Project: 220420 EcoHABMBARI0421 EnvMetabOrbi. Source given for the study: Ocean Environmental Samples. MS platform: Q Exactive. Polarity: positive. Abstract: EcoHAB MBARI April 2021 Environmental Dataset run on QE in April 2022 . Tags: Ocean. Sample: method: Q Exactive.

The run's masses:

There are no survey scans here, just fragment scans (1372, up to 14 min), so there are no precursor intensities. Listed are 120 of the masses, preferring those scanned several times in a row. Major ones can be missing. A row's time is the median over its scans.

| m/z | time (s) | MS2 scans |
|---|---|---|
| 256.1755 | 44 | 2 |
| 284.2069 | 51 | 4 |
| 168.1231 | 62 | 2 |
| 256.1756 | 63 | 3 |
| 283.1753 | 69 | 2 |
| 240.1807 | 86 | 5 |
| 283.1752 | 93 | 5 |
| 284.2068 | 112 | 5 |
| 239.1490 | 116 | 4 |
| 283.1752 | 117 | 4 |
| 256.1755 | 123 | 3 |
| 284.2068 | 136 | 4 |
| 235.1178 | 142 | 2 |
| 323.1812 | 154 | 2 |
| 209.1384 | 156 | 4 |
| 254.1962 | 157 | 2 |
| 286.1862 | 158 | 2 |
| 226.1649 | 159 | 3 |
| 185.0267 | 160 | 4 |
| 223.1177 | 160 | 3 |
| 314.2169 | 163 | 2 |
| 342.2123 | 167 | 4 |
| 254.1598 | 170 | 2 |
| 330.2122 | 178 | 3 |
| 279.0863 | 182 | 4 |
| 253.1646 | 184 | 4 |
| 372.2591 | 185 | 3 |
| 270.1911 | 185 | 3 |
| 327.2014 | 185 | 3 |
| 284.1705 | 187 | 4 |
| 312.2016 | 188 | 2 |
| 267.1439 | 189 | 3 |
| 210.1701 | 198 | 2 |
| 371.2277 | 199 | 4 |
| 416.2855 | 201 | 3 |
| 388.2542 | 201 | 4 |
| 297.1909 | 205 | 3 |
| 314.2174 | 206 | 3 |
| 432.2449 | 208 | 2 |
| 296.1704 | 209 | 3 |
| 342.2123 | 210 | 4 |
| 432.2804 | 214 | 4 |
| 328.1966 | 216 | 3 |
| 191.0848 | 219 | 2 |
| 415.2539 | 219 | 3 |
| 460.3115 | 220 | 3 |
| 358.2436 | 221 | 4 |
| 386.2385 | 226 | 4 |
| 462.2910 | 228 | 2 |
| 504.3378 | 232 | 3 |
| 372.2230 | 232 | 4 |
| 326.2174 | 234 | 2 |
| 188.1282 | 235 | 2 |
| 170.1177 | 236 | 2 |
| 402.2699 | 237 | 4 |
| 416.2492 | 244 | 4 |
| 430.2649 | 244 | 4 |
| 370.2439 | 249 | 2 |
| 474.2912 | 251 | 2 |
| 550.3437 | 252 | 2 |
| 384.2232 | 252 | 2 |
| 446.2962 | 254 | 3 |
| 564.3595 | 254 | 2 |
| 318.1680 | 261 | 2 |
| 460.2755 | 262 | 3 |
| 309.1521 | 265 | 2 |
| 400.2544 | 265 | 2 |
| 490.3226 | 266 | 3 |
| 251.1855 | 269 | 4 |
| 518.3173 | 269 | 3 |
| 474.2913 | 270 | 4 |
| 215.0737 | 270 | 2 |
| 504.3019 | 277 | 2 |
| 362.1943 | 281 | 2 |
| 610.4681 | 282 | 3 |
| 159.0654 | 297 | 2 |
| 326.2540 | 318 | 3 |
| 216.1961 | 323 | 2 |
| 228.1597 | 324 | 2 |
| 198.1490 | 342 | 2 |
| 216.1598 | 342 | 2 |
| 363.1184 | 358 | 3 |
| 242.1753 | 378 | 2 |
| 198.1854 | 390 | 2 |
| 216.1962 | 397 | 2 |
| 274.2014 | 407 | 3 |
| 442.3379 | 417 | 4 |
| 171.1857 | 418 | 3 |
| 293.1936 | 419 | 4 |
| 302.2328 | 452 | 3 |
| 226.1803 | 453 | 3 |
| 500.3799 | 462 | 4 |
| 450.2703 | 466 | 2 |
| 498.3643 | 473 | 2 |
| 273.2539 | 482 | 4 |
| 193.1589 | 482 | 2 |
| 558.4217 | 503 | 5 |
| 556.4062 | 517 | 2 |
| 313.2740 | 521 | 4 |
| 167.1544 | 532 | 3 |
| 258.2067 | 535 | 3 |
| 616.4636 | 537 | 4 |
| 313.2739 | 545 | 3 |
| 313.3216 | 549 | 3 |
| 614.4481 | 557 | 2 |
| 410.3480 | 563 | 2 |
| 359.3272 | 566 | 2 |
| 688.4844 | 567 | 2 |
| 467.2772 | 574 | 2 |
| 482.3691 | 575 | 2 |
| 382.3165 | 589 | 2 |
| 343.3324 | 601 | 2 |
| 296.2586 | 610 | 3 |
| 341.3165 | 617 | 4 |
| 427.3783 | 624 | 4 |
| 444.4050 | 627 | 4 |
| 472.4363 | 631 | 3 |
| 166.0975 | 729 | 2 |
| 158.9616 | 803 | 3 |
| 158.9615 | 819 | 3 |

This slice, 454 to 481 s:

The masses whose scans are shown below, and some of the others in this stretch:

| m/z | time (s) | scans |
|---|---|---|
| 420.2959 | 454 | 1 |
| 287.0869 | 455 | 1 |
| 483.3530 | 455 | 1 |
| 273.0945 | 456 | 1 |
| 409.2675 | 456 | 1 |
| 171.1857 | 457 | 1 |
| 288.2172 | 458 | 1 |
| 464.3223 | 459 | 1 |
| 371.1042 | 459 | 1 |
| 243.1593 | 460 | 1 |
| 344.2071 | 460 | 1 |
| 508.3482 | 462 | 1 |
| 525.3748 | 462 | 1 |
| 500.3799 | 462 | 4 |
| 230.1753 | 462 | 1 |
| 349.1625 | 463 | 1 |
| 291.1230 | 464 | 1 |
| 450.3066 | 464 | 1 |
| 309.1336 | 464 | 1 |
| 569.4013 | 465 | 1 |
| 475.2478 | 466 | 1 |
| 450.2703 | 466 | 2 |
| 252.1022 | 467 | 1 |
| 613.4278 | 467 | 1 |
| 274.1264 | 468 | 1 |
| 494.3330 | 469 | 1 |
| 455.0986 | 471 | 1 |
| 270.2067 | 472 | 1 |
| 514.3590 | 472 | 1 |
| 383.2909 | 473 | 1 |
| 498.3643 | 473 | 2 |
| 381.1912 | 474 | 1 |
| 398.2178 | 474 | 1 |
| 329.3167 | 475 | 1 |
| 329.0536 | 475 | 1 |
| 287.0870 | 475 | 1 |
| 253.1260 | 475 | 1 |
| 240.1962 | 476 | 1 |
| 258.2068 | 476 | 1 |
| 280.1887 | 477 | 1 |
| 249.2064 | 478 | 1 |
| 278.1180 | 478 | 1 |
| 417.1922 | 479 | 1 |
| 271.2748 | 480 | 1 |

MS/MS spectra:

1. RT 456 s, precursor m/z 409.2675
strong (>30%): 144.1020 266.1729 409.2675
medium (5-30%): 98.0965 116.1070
Low-mass fragments fit 144.1020 C7H14NO2+, 116.1070 C6H14NO+, 98.0965 C6H12N+. Ranked ion formulas (unconfirmed): C20H38N2NaO5+ 0.13.

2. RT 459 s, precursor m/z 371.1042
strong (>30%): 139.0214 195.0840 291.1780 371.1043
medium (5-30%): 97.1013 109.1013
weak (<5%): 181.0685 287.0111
Low-mass fragments fit 109.1013 C8H13+, 97.1013 C7H13+.

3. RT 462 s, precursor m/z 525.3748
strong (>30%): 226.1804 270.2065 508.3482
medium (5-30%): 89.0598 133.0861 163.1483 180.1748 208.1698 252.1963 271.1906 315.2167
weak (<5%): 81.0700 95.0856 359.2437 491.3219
Losses from the precursor: NH3 to 508.3482. Ranked ion formulas (unconfirmed): C25H53N2O9+ 0.68. If right, neutral C25H49NO9, [M+NH4]+. Under C25H53N2O9+: assigned product ions: 508.3482 C25H50NO9+, 271.1906 C15H27O4+, 270.2065 C15H28NO3+, 252.1963 C15H26NO2+, 226.1804 C13H24NO2+, 208.1698 C13H22NO+, 180.1748 C12H22N+, 163.1483 C12H19+, 133.0861 C6H13O3+, 89.0598 C4H9O2+.

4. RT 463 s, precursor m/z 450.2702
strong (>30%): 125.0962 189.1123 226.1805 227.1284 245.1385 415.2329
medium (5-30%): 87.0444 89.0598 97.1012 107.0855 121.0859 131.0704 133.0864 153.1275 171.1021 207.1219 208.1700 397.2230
The ion is C21H40NO9+. Confidence 1.00. Class: Glycerolipids.
Peak assignments: 87.0444 C4H7O2+; 89.0598 C4H9O2+; 97.1012 C7H13+; 107.0855 C8H11+; 121.0859 C5H13O3+; 125.0962 C8H13O+; 131.0704 C6H11O3+; 133.0864 C6H13O3+; 153.1275 C10H17O+; 171.1021 C9H15O3+; 189.1123 C9H17O4+; 208.1700 C13H22NO+; 226.1805 C13H24NO2+; 227.1284 C12H19O4+; 245.1385 C12H21O5+; 397.2230 C21H33O7+ (loss of 2 H2O + NH3); 415.2329 C21H35O8+ (loss of H2O + NH3)

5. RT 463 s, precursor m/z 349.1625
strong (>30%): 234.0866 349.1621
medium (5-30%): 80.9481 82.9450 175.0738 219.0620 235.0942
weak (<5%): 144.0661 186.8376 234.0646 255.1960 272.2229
Tentative composition C17H26NaO6+. Confidence 0.53.
Peak assignments: 175.0738 C9H12NaO2+; 219.0620 C10H12NaO4+; 234.0866 C11H15NaO4+•; 235.0942 C11H16NaO4+; 349.1621 precursor

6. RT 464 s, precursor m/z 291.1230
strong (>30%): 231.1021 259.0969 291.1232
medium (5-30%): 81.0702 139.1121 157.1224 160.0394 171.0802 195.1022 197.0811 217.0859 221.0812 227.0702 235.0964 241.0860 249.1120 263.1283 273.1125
The ion is C16H19O5+. Confidence 1.00.
Peak assignments: 81.0702 C6H9+; 139.1121 C9H15O+; 171.0802 C12H11O+; 195.1022 C11H15O3+ (loss of C5H4O2); 197.0811 C10H13O4+ (loss of C6H6O); 217.0859 C13H13O3+ (loss of C3H6O2); 221.0812 C12H13O4+ (loss of C4H6O); 227.0702 C14H11O3+; 231.1021 C14H15O3+ (loss of C2H4O2); 235.0964 C13H15O4+ (loss of C3H4O); 241.0860 C15H13O3+; 249.1120 C14H17O4+ (loss of C2H2O); 259.0969 C15H15O4+ (loss of CH4O); 263.1283 C15H19O4+ (loss of CO); 273.1125 C16H17O4+ (loss of H2O); 291.1232 precursor

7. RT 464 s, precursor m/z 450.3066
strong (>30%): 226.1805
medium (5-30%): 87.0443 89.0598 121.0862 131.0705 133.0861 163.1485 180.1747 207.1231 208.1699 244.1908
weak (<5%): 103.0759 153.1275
Tentative composition C22H44NO8+. Confidence 0.81.
Peak assignments: 87.0443 C4H7O2+; 89.0598 C4H9O2+; 103.0759 C5H11O2+; 121.0862 C5H13O3+; 131.0705 C6H11O3+; 133.0861 C6H13O3+; 163.1485 C12H19+; 180.1747 C12H22N+; 207.1231 C9H19O5+; 208.1699 C13H22NO+; 226.1805 C13H24NO2+; 244.1908 C13H26NO3+

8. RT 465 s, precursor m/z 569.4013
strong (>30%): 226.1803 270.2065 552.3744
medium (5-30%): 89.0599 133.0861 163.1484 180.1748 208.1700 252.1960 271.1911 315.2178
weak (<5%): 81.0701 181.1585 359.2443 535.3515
Losses from the precursor: NH3 to 552.3744. Ranked ion formulas (unconfirmed): C27H57N2O10+ 0.85. If right, neutral C27H53NO10, [M+NH4]+. Under C27H57N2O10+: peaks explained: 552.3744 C27H54NO10+, 271.1911 C15H27O4+, 270.2065 C15H28NO3+, 252.1960 C15H26NO2+, 226.1803 C13H24NO2+, 208.1700 C13H22NO+, 180.1748 C12H22N+, 163.1484 C12H19+, 133.0861 C6H13O3+, 89.0599 C4H9O2+, 81.0701 C6H9+.

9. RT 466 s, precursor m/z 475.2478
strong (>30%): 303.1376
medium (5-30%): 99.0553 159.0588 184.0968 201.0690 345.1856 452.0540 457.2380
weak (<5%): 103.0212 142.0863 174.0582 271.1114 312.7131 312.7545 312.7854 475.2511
Losses from the precursor: H2O to 457.2380. Ranked ion formulas (unconfirmed): C22H39N2O7S+ 0.81. If right, neutral C22H38N2O7S, [M+H]+. Under C22H39N2O7S+: fragments: 457.2380 C22H37N2O6S+, 345.1856 C16H29N2O4S+, 303.1376 C13H23N2O4S+, 271.1114 C12H19N2O3S+, 201.0690 C8H13N2O2S+, 184.0968 C9H14NO3+, 159.0588 C6H11N2OS+, 142.0863 C7H12NO2+, 103.0212 C4H7OS+, 99.0553 C4H7N2O+.

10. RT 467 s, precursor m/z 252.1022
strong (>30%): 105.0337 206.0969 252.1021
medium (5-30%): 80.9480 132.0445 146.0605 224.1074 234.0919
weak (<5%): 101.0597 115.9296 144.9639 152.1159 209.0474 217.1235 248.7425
Likely formula C16H13NO2 ([M+H]+, ion C16H14NO2+). Confidence 0.93.
Peak assignments: 105.0337 C7H5O+; 132.0445 C8H6NO+; 146.0605 C9H8NO+; 206.0969 C15H12N+ (loss of CH2O2); 224.1074 C15H14NO+ (loss of CO); 234.0919 C16H12NO+ (loss of H2O); 252.1021 precursor
Structure candidates, most likely first: 3-phenacyl-1,3-dihydroindol-2-one, O=C(CC1C(=O)Nc2ccccc21)c1ccccc1 as [M+H]+ 0.39; 1H-indol-3-ylmethyl benzoate, O=C(OCc1c[nH]c2ccccc12)c1ccccc1 as [M+H]+ 0.04; N-Benzoyl-l-phenylalanine, O=C(NC(Cc1ccccc1)C(=O)O)c1ccccc1 as [M+H-H2O]+ 0.03; none of these 0.54

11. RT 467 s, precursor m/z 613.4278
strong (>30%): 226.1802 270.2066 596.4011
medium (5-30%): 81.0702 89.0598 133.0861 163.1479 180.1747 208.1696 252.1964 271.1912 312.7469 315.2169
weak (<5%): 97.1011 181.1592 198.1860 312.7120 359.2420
Losses from the precursor: NH3 to 596.4011. Low-mass fragments fit 163.1479 C12H19+, 133.0861 C6H13O3+, 89.0598 C4H9O2+, 81.0702 C6H9+. Possible markers: 89.0598 (polyethylene glycol unit). Ranked ion formulas (unconfirmed): C29H61N2O11+ 0.49.

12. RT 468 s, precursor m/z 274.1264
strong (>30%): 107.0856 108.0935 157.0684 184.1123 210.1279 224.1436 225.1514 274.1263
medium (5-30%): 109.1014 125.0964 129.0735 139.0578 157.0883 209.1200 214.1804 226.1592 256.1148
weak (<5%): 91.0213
Tentative composition C16H20NOS+. Confidence 0.56.
Peak assignments: 91.0213 C3H7OS+; 107.0856 C8H11+; 109.1014 C8H13+; 125.0964 C8H13O+; 129.0735 C7H13S+; 139.0578 C8H11S+; 157.0684 C8H13OS+; 157.0883 C11H11N+•; 184.1123 C13H14N+ (loss of C3H6OS); 209.1200 C15H15N+•; 210.1279 C15H16N+ (loss of CH4OS); 224.1436 C16H18N+ (loss of H2OS); 225.1514 C16H19N+•; 226.1592 C16H20N+ (loss of OS); 256.1148 C16H18NS+ (loss of H2O); 274.1263 precursor

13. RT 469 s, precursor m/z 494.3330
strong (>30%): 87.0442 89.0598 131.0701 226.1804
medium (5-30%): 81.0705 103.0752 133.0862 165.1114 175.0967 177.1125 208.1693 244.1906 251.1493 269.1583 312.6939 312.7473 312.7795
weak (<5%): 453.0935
Ranked ion formulas (unconfirmed): C24H48NO9+ 0.84. If right, neutral C24H44O9, [M+NH4]+. Under C24H48NO9+: assigned product ions: 251.1493 C11H23O6+, 244.1906 C13H26NO3+, 226.1804 C13H24NO2+, 208.1693 C13H22NO+, 177.1125 C8H17O4+, 175.0967 C8H15O4+, 165.1114 C7H17O4+, 133.0862 C6H13O3+, 131.0701 C6H11O3+, 103.0752 C5H11O2+, 89.0598 C4H9O2+, 87.0442 C4H7O2+, 81.0705 C6H9+.

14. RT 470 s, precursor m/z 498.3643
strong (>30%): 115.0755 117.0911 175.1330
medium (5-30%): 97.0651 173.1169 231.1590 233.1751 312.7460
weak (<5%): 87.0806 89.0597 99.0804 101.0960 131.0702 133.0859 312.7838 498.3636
Likely formula C24H48O9 ([M+NH4]+, ion C24H52NO9+). Confidence 0.92.
Peak assignments: 97.0651 C6H9O+; 99.0804 C6H11O+; 101.0960 C6H13O+; 115.0755 C6H11O2+; 117.0911 C6H13O2+; 133.0859 C6H13O3+; 173.1169 C9H17O3+; 175.1330 C9H19O3+; 231.1590 C12H23O4+; 233.1751 C12H25O4+; 498.3636 precursor

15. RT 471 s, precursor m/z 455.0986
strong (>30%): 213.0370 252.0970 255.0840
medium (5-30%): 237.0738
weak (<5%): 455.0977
No confident match or formula.

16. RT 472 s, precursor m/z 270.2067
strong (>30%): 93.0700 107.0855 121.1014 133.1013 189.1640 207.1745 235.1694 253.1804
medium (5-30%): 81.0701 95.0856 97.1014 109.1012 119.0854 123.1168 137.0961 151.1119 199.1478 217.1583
The ion is C15H28NO3+. Confidence 1.00.
Peak assignments: 81.0701 C6H9+; 93.0700 C7H9+; 95.0856 C7H11+; 97.1014 C7H13+; 107.0855 C8H11+; 109.1012 C8H13+; 119.0854 C9H11+; 121.1014 C9H13+; 123.1168 C9H15+; 133.1013 C10H13+; 137.0961 C9H13O+; 151.1119 C10H15O+; 189.1640 C14H21+; 199.1478 C15H19+; 207.1745 C14H23O+ (loss of CH5NO2); 217.1583 C15H21O+ (loss of 2 H2O + NH3); 235.1694 C15H23O2+ (loss of H2O + NH3); 253.1804 C15H25O3+ (loss of NH3)

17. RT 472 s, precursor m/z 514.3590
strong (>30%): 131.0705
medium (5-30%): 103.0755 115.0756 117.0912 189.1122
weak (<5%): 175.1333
Likely formula C24H48O10 ([M+NH4]+, ion C24H52NO10+). Confidence 0.98. Class: Organooxygen compounds.
Peak assignments: 103.0755 C5H11O2+; 115.0756 C6H11O2+; 117.0912 C6H13O2+; 131.0705 C6H11O3+; 189.1122 C9H17O4+
Structure candidates for C24H48O10 [M+NH4]+, most likely first: CC(O)COC(C)COC(C)COC(C)COC(C)COC(C)COC(C)COC(C)C(=O)O (in silico) 0.13; CC(O)COC(C)COC(C)COC(C)COC(C)COC(C)COC(C)COCCC(=O)O 0.10; CC(O)COC(C)COC(C)COC(C)C(=O)OC(C)COC(C)COC(C)COC(C)CO 0.04; none of these 0.73

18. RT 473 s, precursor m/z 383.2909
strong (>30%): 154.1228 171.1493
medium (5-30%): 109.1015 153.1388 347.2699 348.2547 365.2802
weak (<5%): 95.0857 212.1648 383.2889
Likely formula C21H38N2O4 ([M+H]+, ion C21H39N2O4+). Confidence 0.73.
Peak assignments: 109.1015 C8H13+; 153.1388 C9H17N2+; 154.1228 C9H16NO+; 171.1493 C9H19N2O+; 212.1648 C12H22NO2+; 347.2699 C21H35N2O2+ (loss of 2 H2O); 348.2547 C21H34NO3+ (loss of H2O + NH3); 365.2802 C21H37N2O3+ (loss of H2O); 383.2889 precursor

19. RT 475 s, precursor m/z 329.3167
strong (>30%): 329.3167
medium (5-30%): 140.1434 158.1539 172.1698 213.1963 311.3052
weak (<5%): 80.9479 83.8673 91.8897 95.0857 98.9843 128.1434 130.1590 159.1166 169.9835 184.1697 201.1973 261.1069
Likely formula C19H40N2O2 ([M+H]+, ion C19H41N2O2+). Confidence 0.94. Class: Carboxylic acids and derivatives.
Peak assignments: 95.0857 C7H11+; 128.1434 C8H18N+; 130.1590 C8H20N+; 140.1434 C9H18N+; 158.1539 C9H20NO+; 159.1166 C12H15+; 172.1698 C10H22NO+; 184.1697 C11H22NO+; 201.1973 C11H25N2O+; 213.1963 C12H25N2O+; 311.3052 C19H39N2O+ (loss of H2O); 329.3167 precursor
Structure candidates for C19H40N2O2 [M+H]+, most likely first: CCCCCCCCNC(=O)CCNCCC(O)CCCCC (in silico) 0.11; none of these 0.89

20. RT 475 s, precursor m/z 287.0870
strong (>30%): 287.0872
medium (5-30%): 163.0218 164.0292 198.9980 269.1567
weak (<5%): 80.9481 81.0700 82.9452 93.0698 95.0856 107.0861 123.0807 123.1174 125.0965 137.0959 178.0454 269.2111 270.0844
Low-mass fragments fit 137.0959 C9H13O+, 107.0861 C8H11+, 93.0698 C7H9+, 81.0700 C6H9+.

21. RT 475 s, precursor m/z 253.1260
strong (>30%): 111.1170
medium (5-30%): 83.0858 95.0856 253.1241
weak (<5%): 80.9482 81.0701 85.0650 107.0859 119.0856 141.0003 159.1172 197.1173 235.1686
Ranked ion formulas (unconfirmed): C14H21O2S+ 0.72. Under C14H21O2S+: assigned ions: 141.0003 C6H5O2S+, 111.1170 C8H15+, 95.0856 C7H11+, 83.0858 C6H11+.

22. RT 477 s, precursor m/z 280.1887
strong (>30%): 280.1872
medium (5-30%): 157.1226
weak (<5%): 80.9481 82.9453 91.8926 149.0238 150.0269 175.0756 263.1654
The ion is C14H27NNaO3+. Another ion of the same compound would help confirm this.

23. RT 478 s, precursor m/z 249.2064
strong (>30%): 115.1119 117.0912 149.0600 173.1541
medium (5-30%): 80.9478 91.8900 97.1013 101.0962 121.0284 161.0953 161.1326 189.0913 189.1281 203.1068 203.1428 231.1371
Likely formula C13H28O4 ([M+H]+, ion C13H29O4+). Confidence 0.94. Class: Organooxygen compounds.
Peak assignments: 97.1013 C7H13+; 101.0962 C6H13O+; 115.1119 C7H15O+; 117.0912 C6H13O2+; 161.1326 C12H17+; 173.1541 C10H21O2+ (loss of C3H8O2)

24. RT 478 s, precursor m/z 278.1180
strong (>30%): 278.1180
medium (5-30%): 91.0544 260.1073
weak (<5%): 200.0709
Likely formula C18H15NO2 ([M+H]+, ion C18H16NO2+). Confidence 0.85.
Peak assignments: 91.0544 C7H7+; 200.0709 C12H10NO2+ (loss of C6H6); 260.1073 C18H14NO+ (loss of H2O); 278.1180 precursor

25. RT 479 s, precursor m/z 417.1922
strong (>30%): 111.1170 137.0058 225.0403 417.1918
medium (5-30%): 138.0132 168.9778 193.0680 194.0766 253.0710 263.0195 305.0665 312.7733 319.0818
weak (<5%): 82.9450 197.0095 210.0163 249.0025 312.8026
Low-mass fragments fit 111.1170 C8H15+.

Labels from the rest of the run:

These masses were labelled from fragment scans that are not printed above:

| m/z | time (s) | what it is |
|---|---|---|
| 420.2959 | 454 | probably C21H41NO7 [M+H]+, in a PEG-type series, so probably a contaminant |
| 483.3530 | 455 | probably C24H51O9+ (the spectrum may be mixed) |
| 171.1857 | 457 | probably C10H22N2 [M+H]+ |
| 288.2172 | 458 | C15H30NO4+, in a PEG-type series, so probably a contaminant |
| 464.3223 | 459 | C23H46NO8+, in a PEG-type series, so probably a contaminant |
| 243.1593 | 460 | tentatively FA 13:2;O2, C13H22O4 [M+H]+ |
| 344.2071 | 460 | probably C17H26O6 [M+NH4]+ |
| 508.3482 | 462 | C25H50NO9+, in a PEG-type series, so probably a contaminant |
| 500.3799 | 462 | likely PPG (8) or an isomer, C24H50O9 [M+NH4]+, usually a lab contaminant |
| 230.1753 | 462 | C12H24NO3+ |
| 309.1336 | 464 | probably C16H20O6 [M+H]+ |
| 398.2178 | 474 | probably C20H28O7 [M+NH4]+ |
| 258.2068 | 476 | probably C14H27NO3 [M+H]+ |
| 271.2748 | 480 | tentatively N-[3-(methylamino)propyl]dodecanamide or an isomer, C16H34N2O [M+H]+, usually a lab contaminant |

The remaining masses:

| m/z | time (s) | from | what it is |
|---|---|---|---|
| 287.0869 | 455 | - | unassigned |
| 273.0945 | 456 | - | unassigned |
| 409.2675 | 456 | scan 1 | unassigned |
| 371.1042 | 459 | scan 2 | unassigned |
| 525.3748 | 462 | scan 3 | unassigned |
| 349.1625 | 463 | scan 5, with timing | probably [M+Na]+ of the molecule that gives 344.2071 (C17H26O6) |
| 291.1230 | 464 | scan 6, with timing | probably [M+H-H2O]+ of the molecule that gives 309.1336 (C16H20O6) |
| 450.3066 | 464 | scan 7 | tentatively C22H44NO8+ |
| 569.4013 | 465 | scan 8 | unassigned |
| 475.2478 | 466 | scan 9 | unassigned |
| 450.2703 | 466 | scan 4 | C21H40NO9+ |
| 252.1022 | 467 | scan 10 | probably C16H13NO2 [M+H]+ |
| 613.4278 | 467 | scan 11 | unassigned |
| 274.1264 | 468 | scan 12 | tentatively C16H20NOS+ |
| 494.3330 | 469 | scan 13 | unassigned |
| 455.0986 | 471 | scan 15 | unassigned |
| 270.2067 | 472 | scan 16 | C15H28NO3+ |
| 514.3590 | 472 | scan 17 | probably C24H48O10 [M+NH4]+ |
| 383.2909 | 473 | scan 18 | probably C21H38N2O4 [M+H]+ |
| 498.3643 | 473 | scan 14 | probably C24H48O9 [M+NH4]+ |
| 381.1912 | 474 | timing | probably [M+H]+ of the molecule that gives 398.2178 (C20H28O7) |
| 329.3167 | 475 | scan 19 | probably C19H40N2O2 [M+H]+ |
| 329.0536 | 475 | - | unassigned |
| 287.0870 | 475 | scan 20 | unassigned |
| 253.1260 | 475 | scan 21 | unassigned |
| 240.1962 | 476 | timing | probably [M+H-H2O]+ of the molecule that gives 258.2068 (C14H27NO3) |
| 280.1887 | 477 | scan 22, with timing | probably [M+Na]+ of the molecule that gives 258.2068 (C14H27NO3) |
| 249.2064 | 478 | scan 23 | probably C13H28O4 [M+H]+ |
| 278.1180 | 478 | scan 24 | probably C18H15NO2 [M+H]+ |
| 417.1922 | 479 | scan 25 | unassigned |

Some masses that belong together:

- At 460 s, 2 masses probably come from one molecule, C17H26O6: 344.2071 [M+NH4]+ and 349.1625 [M+Na]+.
- At 464 s, 2 masses probably come from one molecule, C16H20O6: 309.1336 [M+H]+ and 291.1230 [M+H-H2O]+.
- At 474 s, 2 masses probably come from one molecule, C20H28O7: 398.2178 [M+NH4]+ and 381.1912 [M+H]+.
- At 476 s, 3 masses probably come from one molecule, C14H27NO3: 258.2068 [M+H]+, 280.1887 [M+Na]+ and 240.1962 [M+H-H2O]+.